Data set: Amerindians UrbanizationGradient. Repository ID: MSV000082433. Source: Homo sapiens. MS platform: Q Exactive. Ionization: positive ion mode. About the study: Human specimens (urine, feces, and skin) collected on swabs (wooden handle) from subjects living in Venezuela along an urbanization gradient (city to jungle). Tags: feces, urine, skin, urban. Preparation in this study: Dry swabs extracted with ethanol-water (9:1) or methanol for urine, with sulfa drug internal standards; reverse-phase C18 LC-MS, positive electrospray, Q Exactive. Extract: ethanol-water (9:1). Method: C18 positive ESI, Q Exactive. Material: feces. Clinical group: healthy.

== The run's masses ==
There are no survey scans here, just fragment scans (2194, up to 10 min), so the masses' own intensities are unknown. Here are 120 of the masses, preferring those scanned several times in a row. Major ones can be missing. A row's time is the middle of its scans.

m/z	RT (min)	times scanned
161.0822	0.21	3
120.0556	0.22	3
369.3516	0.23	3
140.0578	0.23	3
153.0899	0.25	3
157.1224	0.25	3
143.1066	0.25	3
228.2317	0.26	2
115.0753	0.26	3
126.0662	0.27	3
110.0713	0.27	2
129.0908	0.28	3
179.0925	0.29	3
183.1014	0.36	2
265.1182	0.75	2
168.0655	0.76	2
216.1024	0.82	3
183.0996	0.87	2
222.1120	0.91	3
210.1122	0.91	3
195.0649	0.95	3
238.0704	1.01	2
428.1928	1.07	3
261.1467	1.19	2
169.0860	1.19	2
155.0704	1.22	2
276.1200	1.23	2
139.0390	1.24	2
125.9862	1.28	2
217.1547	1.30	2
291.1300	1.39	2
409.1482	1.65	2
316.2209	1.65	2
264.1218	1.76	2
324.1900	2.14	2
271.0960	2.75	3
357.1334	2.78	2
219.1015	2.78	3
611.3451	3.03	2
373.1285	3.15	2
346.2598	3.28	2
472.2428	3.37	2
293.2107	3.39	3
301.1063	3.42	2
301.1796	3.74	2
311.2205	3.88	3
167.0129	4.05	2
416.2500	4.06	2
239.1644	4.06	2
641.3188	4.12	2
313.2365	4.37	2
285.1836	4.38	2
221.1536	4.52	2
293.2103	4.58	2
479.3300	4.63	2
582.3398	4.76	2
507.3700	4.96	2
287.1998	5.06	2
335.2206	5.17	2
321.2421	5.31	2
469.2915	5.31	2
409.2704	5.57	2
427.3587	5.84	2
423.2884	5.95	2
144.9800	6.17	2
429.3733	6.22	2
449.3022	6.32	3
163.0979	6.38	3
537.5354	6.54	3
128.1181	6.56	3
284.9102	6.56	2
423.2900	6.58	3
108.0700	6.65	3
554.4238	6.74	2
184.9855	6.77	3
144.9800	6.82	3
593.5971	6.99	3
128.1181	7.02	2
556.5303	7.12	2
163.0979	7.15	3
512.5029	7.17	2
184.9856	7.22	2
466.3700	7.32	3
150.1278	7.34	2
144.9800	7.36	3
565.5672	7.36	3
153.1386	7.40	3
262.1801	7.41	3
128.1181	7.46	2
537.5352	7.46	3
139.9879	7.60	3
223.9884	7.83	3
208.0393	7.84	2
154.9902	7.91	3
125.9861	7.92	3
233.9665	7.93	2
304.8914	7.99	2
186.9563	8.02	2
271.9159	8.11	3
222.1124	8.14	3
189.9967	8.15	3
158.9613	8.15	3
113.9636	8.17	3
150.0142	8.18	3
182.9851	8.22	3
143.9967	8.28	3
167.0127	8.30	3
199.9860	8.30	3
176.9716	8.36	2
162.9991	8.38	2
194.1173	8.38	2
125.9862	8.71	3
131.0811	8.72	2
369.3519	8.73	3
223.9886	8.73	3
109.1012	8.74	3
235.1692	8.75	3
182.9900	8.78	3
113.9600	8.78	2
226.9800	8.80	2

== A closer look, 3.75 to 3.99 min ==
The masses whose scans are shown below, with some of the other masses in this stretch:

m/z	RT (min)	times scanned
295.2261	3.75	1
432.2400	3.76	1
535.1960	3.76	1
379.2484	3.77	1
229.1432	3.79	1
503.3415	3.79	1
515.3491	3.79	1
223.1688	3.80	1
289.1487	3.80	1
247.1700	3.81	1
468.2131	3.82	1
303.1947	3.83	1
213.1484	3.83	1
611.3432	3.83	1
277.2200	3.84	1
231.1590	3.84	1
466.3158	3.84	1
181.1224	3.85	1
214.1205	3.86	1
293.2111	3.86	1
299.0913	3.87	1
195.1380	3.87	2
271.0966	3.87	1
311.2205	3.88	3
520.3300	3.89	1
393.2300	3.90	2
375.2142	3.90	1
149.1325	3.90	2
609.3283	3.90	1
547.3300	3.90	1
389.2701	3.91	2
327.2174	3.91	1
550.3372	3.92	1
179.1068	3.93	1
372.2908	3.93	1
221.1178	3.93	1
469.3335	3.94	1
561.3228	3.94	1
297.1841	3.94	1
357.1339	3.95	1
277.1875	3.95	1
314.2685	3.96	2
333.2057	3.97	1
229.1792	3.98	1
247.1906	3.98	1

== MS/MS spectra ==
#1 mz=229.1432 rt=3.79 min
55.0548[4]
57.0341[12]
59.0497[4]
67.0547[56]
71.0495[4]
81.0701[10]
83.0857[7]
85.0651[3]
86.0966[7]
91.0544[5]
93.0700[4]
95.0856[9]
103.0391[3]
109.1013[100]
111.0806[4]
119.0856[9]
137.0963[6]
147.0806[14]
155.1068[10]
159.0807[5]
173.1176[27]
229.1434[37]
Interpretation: Likely formula C12H20O4 ([M+H]+, ion C12H21O4+). Estimated probability 0.94.
Peak formulas, by exact mass: 57.0341: C3H5O+ | 67.0547: C5H7+ | 81.0701: C6H9+ | 83.0857: C6H11+ | 91.0544: C7H7+ | 95.0856: C7H11+ | 109.1013: C8H13+ | 111.0806: C7H11O+ | 119.0856: C9H11+ | 137.0963: C9H13O+ (loss of C3H8O3) | 147.0806: C10H11O+ | 155.1068: C9H15O2+ (loss of C3H6O2) | 159.0807: C11H11O+ | 173.1176: C9H17O3+ (loss of C3H4O) | 229.1434: C12H21O4+ (precursor)

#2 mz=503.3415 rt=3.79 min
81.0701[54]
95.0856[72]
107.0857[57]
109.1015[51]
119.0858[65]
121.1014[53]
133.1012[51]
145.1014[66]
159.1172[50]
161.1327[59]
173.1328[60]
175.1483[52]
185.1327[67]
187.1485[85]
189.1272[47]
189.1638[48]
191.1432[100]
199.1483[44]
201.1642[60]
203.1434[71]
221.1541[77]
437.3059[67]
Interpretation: Fragments with one fitting formula: 173.1328 C13H17+, 161.1327 C12H17+, 159.1172 C12H15+, 145.1014 C11H13+, 133.1012 C10H13+, 119.0858 C9H11+, 109.1015 C8H13+, 107.0857 C8H11+, 95.0856 C7H11+, 81.0701 C6H9+. Formula: undetermined. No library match.

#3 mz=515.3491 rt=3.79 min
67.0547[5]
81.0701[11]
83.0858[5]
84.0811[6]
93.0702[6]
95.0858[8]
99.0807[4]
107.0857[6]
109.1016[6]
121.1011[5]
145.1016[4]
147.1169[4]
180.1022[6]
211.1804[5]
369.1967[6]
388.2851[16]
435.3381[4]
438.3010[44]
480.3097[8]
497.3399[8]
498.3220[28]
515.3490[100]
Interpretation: Ion formula probably C30H47N2O5+. Estimated probability 0.84.
Peak formulas, by exact mass: 67.0547: C5H7+ | 81.0701: C6H9+ | 83.0858: C6H11+ | 84.0811: C5H10N+ | 93.0702: C7H9+ | 95.0858: C7H11+ | 99.0807: C6H11O+ | 107.0857: C8H11+ | 109.1016: C8H13+ | 145.1016: C11H13+ | 147.1169: C11H15+ | 180.1022: C10H14NO2+ | 211.1804: C12H23N2O+ | 388.2851: C24H38NO3+ | 435.3381: C29H43N2O+ (loss of CH4O4) | 438.3010: C28H40NO3+ (loss of C2H7NO2) | 480.3097: C30H42NO4+ (loss of H2O + NH3) | 497.3399: C30H45N2O4+ (loss of H2O) | 498.3220: C30H44NO5+ (loss of NH3) | 515.3490: C30H47N2O5+ (precursor)

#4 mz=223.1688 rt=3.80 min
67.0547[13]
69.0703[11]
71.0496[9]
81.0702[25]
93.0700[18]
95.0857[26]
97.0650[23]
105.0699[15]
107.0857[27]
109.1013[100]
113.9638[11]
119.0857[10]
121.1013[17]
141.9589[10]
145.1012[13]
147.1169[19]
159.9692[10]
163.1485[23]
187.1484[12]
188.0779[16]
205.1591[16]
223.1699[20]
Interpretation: Composition C14H23O2+; not identified further. Estimated probability 1.00.
Peak formulas, by exact mass: 67.0547: C5H7+ | 69.0703: C5H9+ | 71.0496: C4H7O+ | 81.0702: C6H9+ | 93.0700: C7H9+ | 95.0857: C7H11+ | 97.0650: C6H9O+ | 105.0699: C8H9+ | 107.0857: C8H11+ | 109.1013: C8H13+ | 119.0857: C9H11+ | 145.1012: C11H13+ | 147.1169: C11H15+ (loss of C3H8O2) | 163.1485: C12H19+ (loss of C2H4O2) | 187.1484: C14H19+ (loss of 2 H2O) | 205.1591: C14H21O+ (loss of H2O) | 223.1699: C14H23O2+ (precursor)

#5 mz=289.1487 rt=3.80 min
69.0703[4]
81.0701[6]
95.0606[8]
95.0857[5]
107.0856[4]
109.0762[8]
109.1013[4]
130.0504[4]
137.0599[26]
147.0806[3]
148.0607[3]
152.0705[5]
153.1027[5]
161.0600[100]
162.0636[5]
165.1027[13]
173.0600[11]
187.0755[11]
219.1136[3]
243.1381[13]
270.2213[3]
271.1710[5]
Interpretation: Fragments with one fitting formula: 109.0762 C6H9N2+, 95.0606 C5H7N2+, 81.0701 C6H9+. Formula: undetermined. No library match.

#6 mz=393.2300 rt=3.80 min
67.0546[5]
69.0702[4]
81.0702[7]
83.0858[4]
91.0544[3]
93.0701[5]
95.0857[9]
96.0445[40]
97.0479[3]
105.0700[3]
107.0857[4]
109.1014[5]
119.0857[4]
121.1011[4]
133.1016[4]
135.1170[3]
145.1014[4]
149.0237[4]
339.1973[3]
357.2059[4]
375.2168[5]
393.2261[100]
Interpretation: Fragments with one fitting formula: 145.1014 C11H13+, 135.1170 C10H15+, 133.1016 C10H13+, 119.0857 C9H11+, 109.1014 C8H13+, 107.0857 C8H11+, 105.0700 C8H9+, 95.0857 C7H11+, 93.0701 C7H9+, 91.0544 C7H7+, 83.0858 C6H11+, 81.0702 C6H9+, 69.0702 C5H9+, 67.0546 C5H7+. Formula candidates: C22H34ClN2O2+ 0.10. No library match.

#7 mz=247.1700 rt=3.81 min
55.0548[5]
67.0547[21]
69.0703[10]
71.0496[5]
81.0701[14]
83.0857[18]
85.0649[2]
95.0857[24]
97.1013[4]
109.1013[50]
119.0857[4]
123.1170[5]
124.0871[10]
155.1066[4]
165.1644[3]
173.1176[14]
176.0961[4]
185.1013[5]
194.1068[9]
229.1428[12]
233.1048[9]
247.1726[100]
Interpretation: Fragments with one fitting formula: 165.1644 C12H21+, 123.1170 C9H15+, 119.0857 C9H11+, 109.1013 C8H13+, 97.1013 C7H13+, 95.0857 C7H11+, 83.0857 C6H11+, 81.0701 C6H9+, 71.0496 C4H7O+, 69.0703 C5H9+, 67.0547 C5H7+, 55.0548 C4H7+. Formula candidates: C16H23O2+ 0.42. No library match.

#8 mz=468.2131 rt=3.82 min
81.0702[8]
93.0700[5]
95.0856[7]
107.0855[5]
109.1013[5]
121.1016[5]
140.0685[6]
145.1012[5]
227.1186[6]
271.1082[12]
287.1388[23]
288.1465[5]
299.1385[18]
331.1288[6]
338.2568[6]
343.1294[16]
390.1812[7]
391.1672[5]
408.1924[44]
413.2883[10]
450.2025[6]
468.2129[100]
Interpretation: Likely formula C25H29N3O6 ([M+H]+, ion C25H30N3O6+). Estimated probability 0.94.
Peak formulas, by exact mass: 81.0702: C6H9+ | 93.0700: C7H9+ | 95.0856: C7H11+ | 107.0855: C8H11+ | 109.1013: C8H13+ | 145.1012: C11H13+ | 227.1186: C14H15N2O+ | 271.1082: C15H15N2O3+ | 287.1388: C16H19N2O3+ | 288.1465: C16H20N2O3+• | 299.1385: C17H19N2O3+ | 331.1288: C17H19N2O5+ | 343.1294: C18H19N2O5+ | 390.1812: C23H24N3O3+ (loss of C2H6O3) | 391.1672: C23H23N2O4+ (loss of C2H7NO2) | 408.1924: C23H26N3O4+ (loss of C2H4O2) | 450.2025: C25H28N3O5+ (loss of H2O) | 468.2129: C25H30N3O6+ (precursor)

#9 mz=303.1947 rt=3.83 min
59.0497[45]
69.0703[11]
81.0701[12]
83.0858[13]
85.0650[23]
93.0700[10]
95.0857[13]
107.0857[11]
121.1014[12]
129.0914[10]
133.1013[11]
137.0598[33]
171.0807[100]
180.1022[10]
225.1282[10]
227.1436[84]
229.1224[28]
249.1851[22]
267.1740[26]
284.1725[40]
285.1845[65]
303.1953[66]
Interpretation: Composition C19H27O3+; not identified further. Estimated probability 1.00.
Peak formulas, by exact mass: 59.0497: C3H7O+ | 69.0703: C5H9+ | 81.0701: C6H9+ | 83.0858: C6H11+ | 85.0650: C5H9O+ | 93.0700: C7H9+ | 95.0857: C7H11+ | 107.0857: C8H11+ | 129.0914: C7H13O2+ | 133.1013: C10H13+ | 137.0598: C8H9O2+ | 171.0807: C12H11O+ | 225.1282: C16H17O+ | 227.1436: C16H19O+ (loss of C3H8O2) | 229.1224: C15H17O2+ (loss of C4H10O) | 249.1851: C16H25O2+ (loss of C3H2O) | 267.1740: C19H23O+ (loss of 2 H2O) | 285.1845: C19H25O2+ (loss of H2O) | 303.1953: C19H27O3+ (precursor)

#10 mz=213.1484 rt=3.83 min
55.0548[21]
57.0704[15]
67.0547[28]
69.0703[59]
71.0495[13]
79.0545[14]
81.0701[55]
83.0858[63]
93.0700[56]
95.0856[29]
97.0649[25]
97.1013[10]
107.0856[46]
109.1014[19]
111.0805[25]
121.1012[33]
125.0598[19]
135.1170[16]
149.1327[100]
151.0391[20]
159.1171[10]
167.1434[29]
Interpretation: [M+H-H2O]+, C12H22O4, C(=O)(O)CCCCCCCCCCC(=O)O, Dodecanedioic acid [level 2] In shorthand, FA 12:1;O2. Chain isomers are possible.
Peak formulas, by exact mass: 55.0548: C4H7+ | 57.0704: C4H9+ | 67.0547: C5H7+ | 69.0703: C5H9+ | 71.0495: C4H7O+ | 79.0545: C6H7+ | 81.0701: C6H9+ | 83.0858: C6H11+ | 93.0700: C7H9+ | 95.0856: C7H11+ | 97.0649: C6H9O+ | 97.1013: C7H13+ | 107.0856: C8H11+ | 109.1014: C8H13+ | 111.0805: C7H11O+ | 135.1170: C10H15+ (loss of C2H6O3) | 149.1327: C11H17+ (loss of CH2O2 + H2O) | 159.1171: C12H15+ (loss of 3 H2O) | 167.1434: C11H19O+ (loss of CH2O2)

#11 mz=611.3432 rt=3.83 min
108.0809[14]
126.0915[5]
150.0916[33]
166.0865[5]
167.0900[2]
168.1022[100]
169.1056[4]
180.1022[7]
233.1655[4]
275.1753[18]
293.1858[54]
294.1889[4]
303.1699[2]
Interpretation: Ion formula probably C33H47N4O7+. Estimated probability 0.85. Likely class: Tetrapyrroles and derivatives.
Peak formulas, by exact mass: 108.0809: C7H10N+ | 126.0915: C7H12NO+ | 150.0916: C9H12NO+ | 166.0865: C9H12NO2+ | 168.1022: C9H14NO2+ | 180.1022: C10H14NO2+ | 275.1753: C16H23N2O2+ | 293.1858: C16H25N2O3+

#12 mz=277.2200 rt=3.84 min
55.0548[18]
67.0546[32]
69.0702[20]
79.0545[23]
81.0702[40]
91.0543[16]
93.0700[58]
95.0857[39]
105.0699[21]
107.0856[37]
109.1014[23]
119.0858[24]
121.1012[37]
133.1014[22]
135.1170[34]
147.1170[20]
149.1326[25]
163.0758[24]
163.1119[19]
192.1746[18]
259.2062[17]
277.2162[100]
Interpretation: Fragments with one fitting formula: 69.0702 C5H9+, 67.0546 C5H7+, 55.0548 C4H7+. Formula candidates: C15H33O2S+ 0.10. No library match.

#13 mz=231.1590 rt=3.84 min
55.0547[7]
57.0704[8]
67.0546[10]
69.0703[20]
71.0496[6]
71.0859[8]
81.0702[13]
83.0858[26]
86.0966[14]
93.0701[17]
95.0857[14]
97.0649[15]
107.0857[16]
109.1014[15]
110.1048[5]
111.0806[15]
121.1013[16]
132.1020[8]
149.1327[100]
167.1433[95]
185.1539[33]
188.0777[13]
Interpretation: Elutes with scan 10, and together they fit one molecule, C12H22O4, as [M+H-H2O]+ there and [M+H]+ here. From this scan alone: Losses from the precursor: CH2O2 to 185.1539, CH2O2 + H2O to 167.1433. Fragments with one fitting formula: 109.1014 C8H13+, 95.0857 C7H11+, 86.0966 C5H12N+, 83.0858 C6H11+, 81.0702 C6H9+, 71.0859 C5H11+, 71.0496 C4H7O+, 69.0703 C5H9+, 67.0546 C5H7+, 57.0704 C4H9+, 55.0547 C4H7+. Formula: undetermined. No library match.

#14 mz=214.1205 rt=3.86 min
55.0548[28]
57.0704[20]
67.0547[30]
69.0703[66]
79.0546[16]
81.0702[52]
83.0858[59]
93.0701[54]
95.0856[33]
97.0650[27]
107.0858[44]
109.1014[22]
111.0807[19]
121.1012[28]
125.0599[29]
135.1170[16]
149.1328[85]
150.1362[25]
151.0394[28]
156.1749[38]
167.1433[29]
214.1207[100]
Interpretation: Fragments with one fitting formula: 149.1328 C11H17+, 135.1170 C10H15+, 109.1014 C8H13+, 107.0858 C8H11+, 95.0856 C7H11+, 93.0701 C7H9+, 83.0858 C6H11+, 81.0702 C6H9+, 79.0546 C6H7+, 69.0703 C5H9+, 67.0547 C5H7+, 57.0704 C4H9+, 55.0548 C4H7+. Formula: undetermined. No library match.

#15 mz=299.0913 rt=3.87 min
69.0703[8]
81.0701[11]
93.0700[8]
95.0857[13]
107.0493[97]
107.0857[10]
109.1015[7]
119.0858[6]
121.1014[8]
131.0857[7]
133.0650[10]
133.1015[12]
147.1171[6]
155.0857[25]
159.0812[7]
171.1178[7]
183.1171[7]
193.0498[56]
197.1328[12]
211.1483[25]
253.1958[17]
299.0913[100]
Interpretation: Ion formula probably C17H15O5+. Estimated probability 0.87.
Peak formulas, by exact mass: 69.0703: C5H9+ | 81.0701: C6H9+ | 93.0700: C7H9+ | 107.0493: C7H7O+ | 119.0858: C9H11+ | 131.0857: C10H11+ | 133.0650: C9H9O+ | 155.0857: C12H11+ | 159.0812: C11H11O+ | 183.1171: C14H15+ | 193.0498: C10H9O4+ | 299.0913: C17H15O5+ (precursor)

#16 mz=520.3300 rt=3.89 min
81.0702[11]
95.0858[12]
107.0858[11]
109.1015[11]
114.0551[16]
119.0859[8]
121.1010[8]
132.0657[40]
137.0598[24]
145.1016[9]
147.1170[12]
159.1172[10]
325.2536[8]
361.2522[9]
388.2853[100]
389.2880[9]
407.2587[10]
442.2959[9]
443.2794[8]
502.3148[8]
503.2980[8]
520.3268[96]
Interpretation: Fragments with one fitting formula: 159.1172 C12H15+, 147.1170 C11H15+, 145.1016 C11H13+, 132.0657 C5H10NO3+, 119.0859 C9H11+, 114.0551 C5H8NO2+, 109.1015 C8H13+, 107.0858 C8H11+, 95.0858 C7H11+, 81.0702 C6H9+. Formula candidates: C29H46NO7+ 0.18. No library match.

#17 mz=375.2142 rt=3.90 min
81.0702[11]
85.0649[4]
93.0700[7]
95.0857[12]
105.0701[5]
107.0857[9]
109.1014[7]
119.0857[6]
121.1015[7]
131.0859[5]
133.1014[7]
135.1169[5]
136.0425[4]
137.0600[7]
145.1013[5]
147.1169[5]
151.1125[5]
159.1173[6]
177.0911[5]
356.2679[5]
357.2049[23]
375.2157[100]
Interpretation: Ion formula probably C20H32NaO5+. Estimated probability 0.53.
Peak formulas, by exact mass: 81.0702: C6H9+ | 85.0649: C5H9O+ | 93.0700: C7H9+ | 95.0857: C7H11+ | 105.0701: C8H9+ | 107.0857: C8H11+ | 109.1014: C8H13+ | 119.0857: C9H11+ | 131.0859: C10H11+ | 133.1014: C10H13+ | 135.1169: C10H15+ | 137.0600: C8H9O2+ | 145.1013: C11H13+ | 147.1169: C11H15+ | 151.1125: C10H15O+ | 159.1173: C12H15+ | 177.0911: C11H13O2+ | 357.2049: C20H30NaO4+ (loss of H2O) | 375.2157: C20H32NaO5+ (precursor)

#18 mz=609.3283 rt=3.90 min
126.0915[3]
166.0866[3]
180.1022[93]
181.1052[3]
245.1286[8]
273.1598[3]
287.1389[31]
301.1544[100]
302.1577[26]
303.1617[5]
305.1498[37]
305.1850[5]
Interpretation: Composition C33H45N4O7+; not identified further. Estimated probability 0.97. Likely class: Tetrapyrroles and derivatives.
Peak formulas, by exact mass: 180.1022: C10H14NO2+ | 245.1286: C14H17N2O2+ | 287.1389: C16H19N2O3+ | 301.1544: C17H21N2O3+ | 305.1498: C16H21N2O4+ | 305.1850: C17H25N2O3+

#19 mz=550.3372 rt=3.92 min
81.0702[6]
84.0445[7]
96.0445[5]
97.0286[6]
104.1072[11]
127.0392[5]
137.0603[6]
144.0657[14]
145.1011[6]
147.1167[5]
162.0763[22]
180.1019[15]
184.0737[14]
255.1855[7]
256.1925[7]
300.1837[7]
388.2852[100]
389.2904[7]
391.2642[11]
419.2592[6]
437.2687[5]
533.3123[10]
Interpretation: Ion formula probably C30H48NO8+. Another ion of the same compound would help confirm this. Estimated probability 0.86.
Peak formulas, by exact mass: 81.0702: C6H9+ | 84.0445: C4H6NO+ | 96.0445: C5H6NO+ | 97.0286: C5H5O2+ | 104.1072: C5H14NO+ | 127.0392: C6H7O3+ | 137.0603: C8H9O2+ | 144.0657: C6H10NO3+ | 145.1011: C11H13+ | 147.1167: C11H15+ | 162.0763: C6H12NO4+ | 180.1019: C10H14NO2+ | 256.1925: C14H26NO3+ | 388.2852: C24H38NO3+ | 391.2642: C27H35O2+ | 419.2592: C28H35O3+ | 437.2687: C28H37O4+ | 533.3123: C30H45O8+ (loss of NH3)

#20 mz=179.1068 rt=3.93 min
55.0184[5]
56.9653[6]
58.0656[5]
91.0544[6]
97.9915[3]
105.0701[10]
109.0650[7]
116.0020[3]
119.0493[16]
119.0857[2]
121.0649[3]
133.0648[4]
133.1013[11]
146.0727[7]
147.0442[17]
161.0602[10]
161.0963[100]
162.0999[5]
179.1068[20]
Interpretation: Composition C11H15O2+; not identified further. May be an in-source fragment. Estimated probability 1.00.
Peak formulas, by exact mass: 55.0184: C3H3O+ | 91.0544: C7H7+ (loss of C4H8O2) | 105.0701: C8H9+ (loss of C3H6O2) | 109.0650: C7H9O+ (loss of C4H6O) | 119.0493: C8H7O+ (loss of C3H8O) | 133.1013: C10H13+ (loss of CH2O2) | 161.0963: C11H13O+ (loss of H2O) | 179.1068: C11H15O2+ (precursor)

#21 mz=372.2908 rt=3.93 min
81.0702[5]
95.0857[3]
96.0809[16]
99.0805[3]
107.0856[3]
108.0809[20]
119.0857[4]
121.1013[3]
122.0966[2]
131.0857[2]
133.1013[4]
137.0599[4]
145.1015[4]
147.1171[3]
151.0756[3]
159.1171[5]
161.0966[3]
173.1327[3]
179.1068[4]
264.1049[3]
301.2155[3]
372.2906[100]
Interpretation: Formula candidates: C24H38NO2+ 0.80. Under C24H38NO2+: peaks explained: 301.2155 C20H29O2+, 179.1068 C11H15O2+, 173.1327 C13H17+, 161.0966 C11H13O+, 159.1171 C12H15+, 151.0756 C9H11O2+, 147.1171 C11H15+, 145.1015 C11H13+, 137.0599 C8H9O2+, 133.1013 C10H13+, 131.0857 C10H11+, 122.0966 C8H12N+, 119.0857 C9H11+, 108.0809 C7H10N+, 107.0856 C8H11+, 99.0805 C6H11O+, 96.0809 C6H10N+, 95.0857 C7H11+, 81.0702 C6H9+. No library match.

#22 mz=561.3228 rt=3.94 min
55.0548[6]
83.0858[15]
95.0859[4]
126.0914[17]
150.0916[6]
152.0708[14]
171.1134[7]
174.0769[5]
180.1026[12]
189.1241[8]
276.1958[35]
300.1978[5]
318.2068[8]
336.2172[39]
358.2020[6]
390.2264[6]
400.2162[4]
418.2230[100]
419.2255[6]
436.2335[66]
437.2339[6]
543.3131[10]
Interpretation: Losses from the precursor: H2O to 543.3131. Fragments with one fitting formula: 83.0858 C6H11+, 55.0548 C4H7+. Formula: undetermined. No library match.

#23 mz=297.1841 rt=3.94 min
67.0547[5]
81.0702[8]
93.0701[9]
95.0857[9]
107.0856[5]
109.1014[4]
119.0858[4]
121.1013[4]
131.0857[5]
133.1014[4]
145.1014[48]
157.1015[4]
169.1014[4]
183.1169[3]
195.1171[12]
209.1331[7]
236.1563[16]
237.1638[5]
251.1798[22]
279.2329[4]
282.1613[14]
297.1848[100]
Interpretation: Composition C20H25O2+; not identified further. Estimated probability 1.00. Likely class: Prenol lipids.
Peak formulas, by exact mass: 67.0547: C5H7+ | 81.0702: C6H9+ | 93.0701: C7H9+ | 95.0857: C7H11+ | 107.0856: C8H11+ | 109.1014: C8H13+ | 119.0858: C9H11+ | 131.0857: C10H11+ | 133.1014: C10H13+ | 145.1014: C11H13+ | 157.1015: C12H13+ | 169.1014: C13H13+ | 183.1169: C14H15+ | 195.1171: C15H15+ | 209.1331: C16H17+ (loss of C4H8O2) | 236.1563: C18H20+• | 237.1638: C18H21+ (loss of C2H4O2) | 251.1798: C19H23+ (loss of CH2O2) | 282.1613: C19H22O2+• | 297.1848: C20H25O2+ (precursor)

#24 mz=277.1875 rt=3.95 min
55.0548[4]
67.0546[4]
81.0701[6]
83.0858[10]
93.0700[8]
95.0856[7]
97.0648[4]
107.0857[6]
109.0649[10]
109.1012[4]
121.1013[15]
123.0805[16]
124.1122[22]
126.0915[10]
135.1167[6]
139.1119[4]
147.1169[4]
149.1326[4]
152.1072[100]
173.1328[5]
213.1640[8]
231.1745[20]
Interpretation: Ion formula probably C14H26N2NaO2+. Another ion of the same compound would help confirm this. Estimated probability 0.56.
Peak formulas, by exact mass: 55.0548: C4H7+ | 67.0546: C5H7+ | 81.0701: C6H9+ | 83.0858: C6H11+ | 93.0700: C7H9+ | 95.0856: C7H11+ | 107.0857: C8H11+ | 109.0649: C7H9O+ | 109.1012: C8H13+ | 123.0805: C8H11O+ | 124.1122: C8H14N+ | 126.0915: C7H12NO+ | 135.1167: C10H15+ | 147.1169: C11H15+ | 149.1326: C11H17+ | 152.1072: C9H14NO+ | 173.1328: C13H17+

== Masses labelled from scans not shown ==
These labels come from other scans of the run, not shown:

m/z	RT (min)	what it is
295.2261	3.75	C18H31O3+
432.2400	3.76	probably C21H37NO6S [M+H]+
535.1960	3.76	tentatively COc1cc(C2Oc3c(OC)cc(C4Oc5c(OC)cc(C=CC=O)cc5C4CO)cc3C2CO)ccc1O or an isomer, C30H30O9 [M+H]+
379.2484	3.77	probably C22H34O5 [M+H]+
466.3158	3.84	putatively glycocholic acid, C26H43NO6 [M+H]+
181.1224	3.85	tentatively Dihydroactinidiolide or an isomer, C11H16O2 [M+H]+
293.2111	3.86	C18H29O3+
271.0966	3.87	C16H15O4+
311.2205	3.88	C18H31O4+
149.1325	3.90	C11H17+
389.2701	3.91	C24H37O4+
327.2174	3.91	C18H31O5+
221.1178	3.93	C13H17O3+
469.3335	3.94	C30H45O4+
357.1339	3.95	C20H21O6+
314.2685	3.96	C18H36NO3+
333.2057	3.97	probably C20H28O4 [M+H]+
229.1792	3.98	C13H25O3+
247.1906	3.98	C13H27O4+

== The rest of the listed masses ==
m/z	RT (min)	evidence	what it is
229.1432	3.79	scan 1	probably C12H20O4 [M+H]+
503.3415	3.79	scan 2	unassigned
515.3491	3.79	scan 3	tentatively C30H47N2O5+
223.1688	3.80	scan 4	C14H23O2+
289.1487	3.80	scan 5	unassigned
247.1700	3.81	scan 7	unassigned
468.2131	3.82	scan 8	probably C25H29N3O6 [M+H]+
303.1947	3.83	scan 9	C19H27O3+
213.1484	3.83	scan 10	putatively Dodecanedioic acid or an isomer, C12H22O4 [M+H-H2O]+
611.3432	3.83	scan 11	tentatively C33H47N4O7+
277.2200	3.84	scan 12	unassigned
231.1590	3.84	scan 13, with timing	probably [M+H]+ of the molecule that gives 213.1484 (putatively Dodecanedioic acid or an isomer)
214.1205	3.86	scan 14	unassigned
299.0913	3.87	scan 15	tentatively C17H15O5+
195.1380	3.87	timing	probably [M+H-2H2O]+ of the molecule that gives 213.1484 (putatively Dodecanedioic acid or an isomer)
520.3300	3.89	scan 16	unassigned
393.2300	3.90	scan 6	unassigned
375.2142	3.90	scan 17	tentatively C20H32NaO5+
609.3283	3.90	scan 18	C33H45N4O7+
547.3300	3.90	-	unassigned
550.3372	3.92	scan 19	tentatively C30H48NO8+
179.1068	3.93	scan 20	C11H15O2+
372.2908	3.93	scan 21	unassigned
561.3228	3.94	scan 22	unassigned
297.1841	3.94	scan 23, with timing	probably [M+H-2H2O]+ of the molecule that gives 333.2057 (C20H28O4)
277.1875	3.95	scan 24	tentatively C14H26N2NaO2+

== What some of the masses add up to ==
- At 3.83 min, 3 masses probably come from one molecule, putatively Dodecanedioic acid or an isomer (C12H22O4): 213.1484 [M+H-H2O]+, 231.1590 [M+H]+ and 195.1380 [M+H-2H2O]+.
- At 3.97 min, 2 masses probably come from one molecule, C20H28O4: 333.2057 [M+H]+ and 297.1841 [M+H-2H2O]+.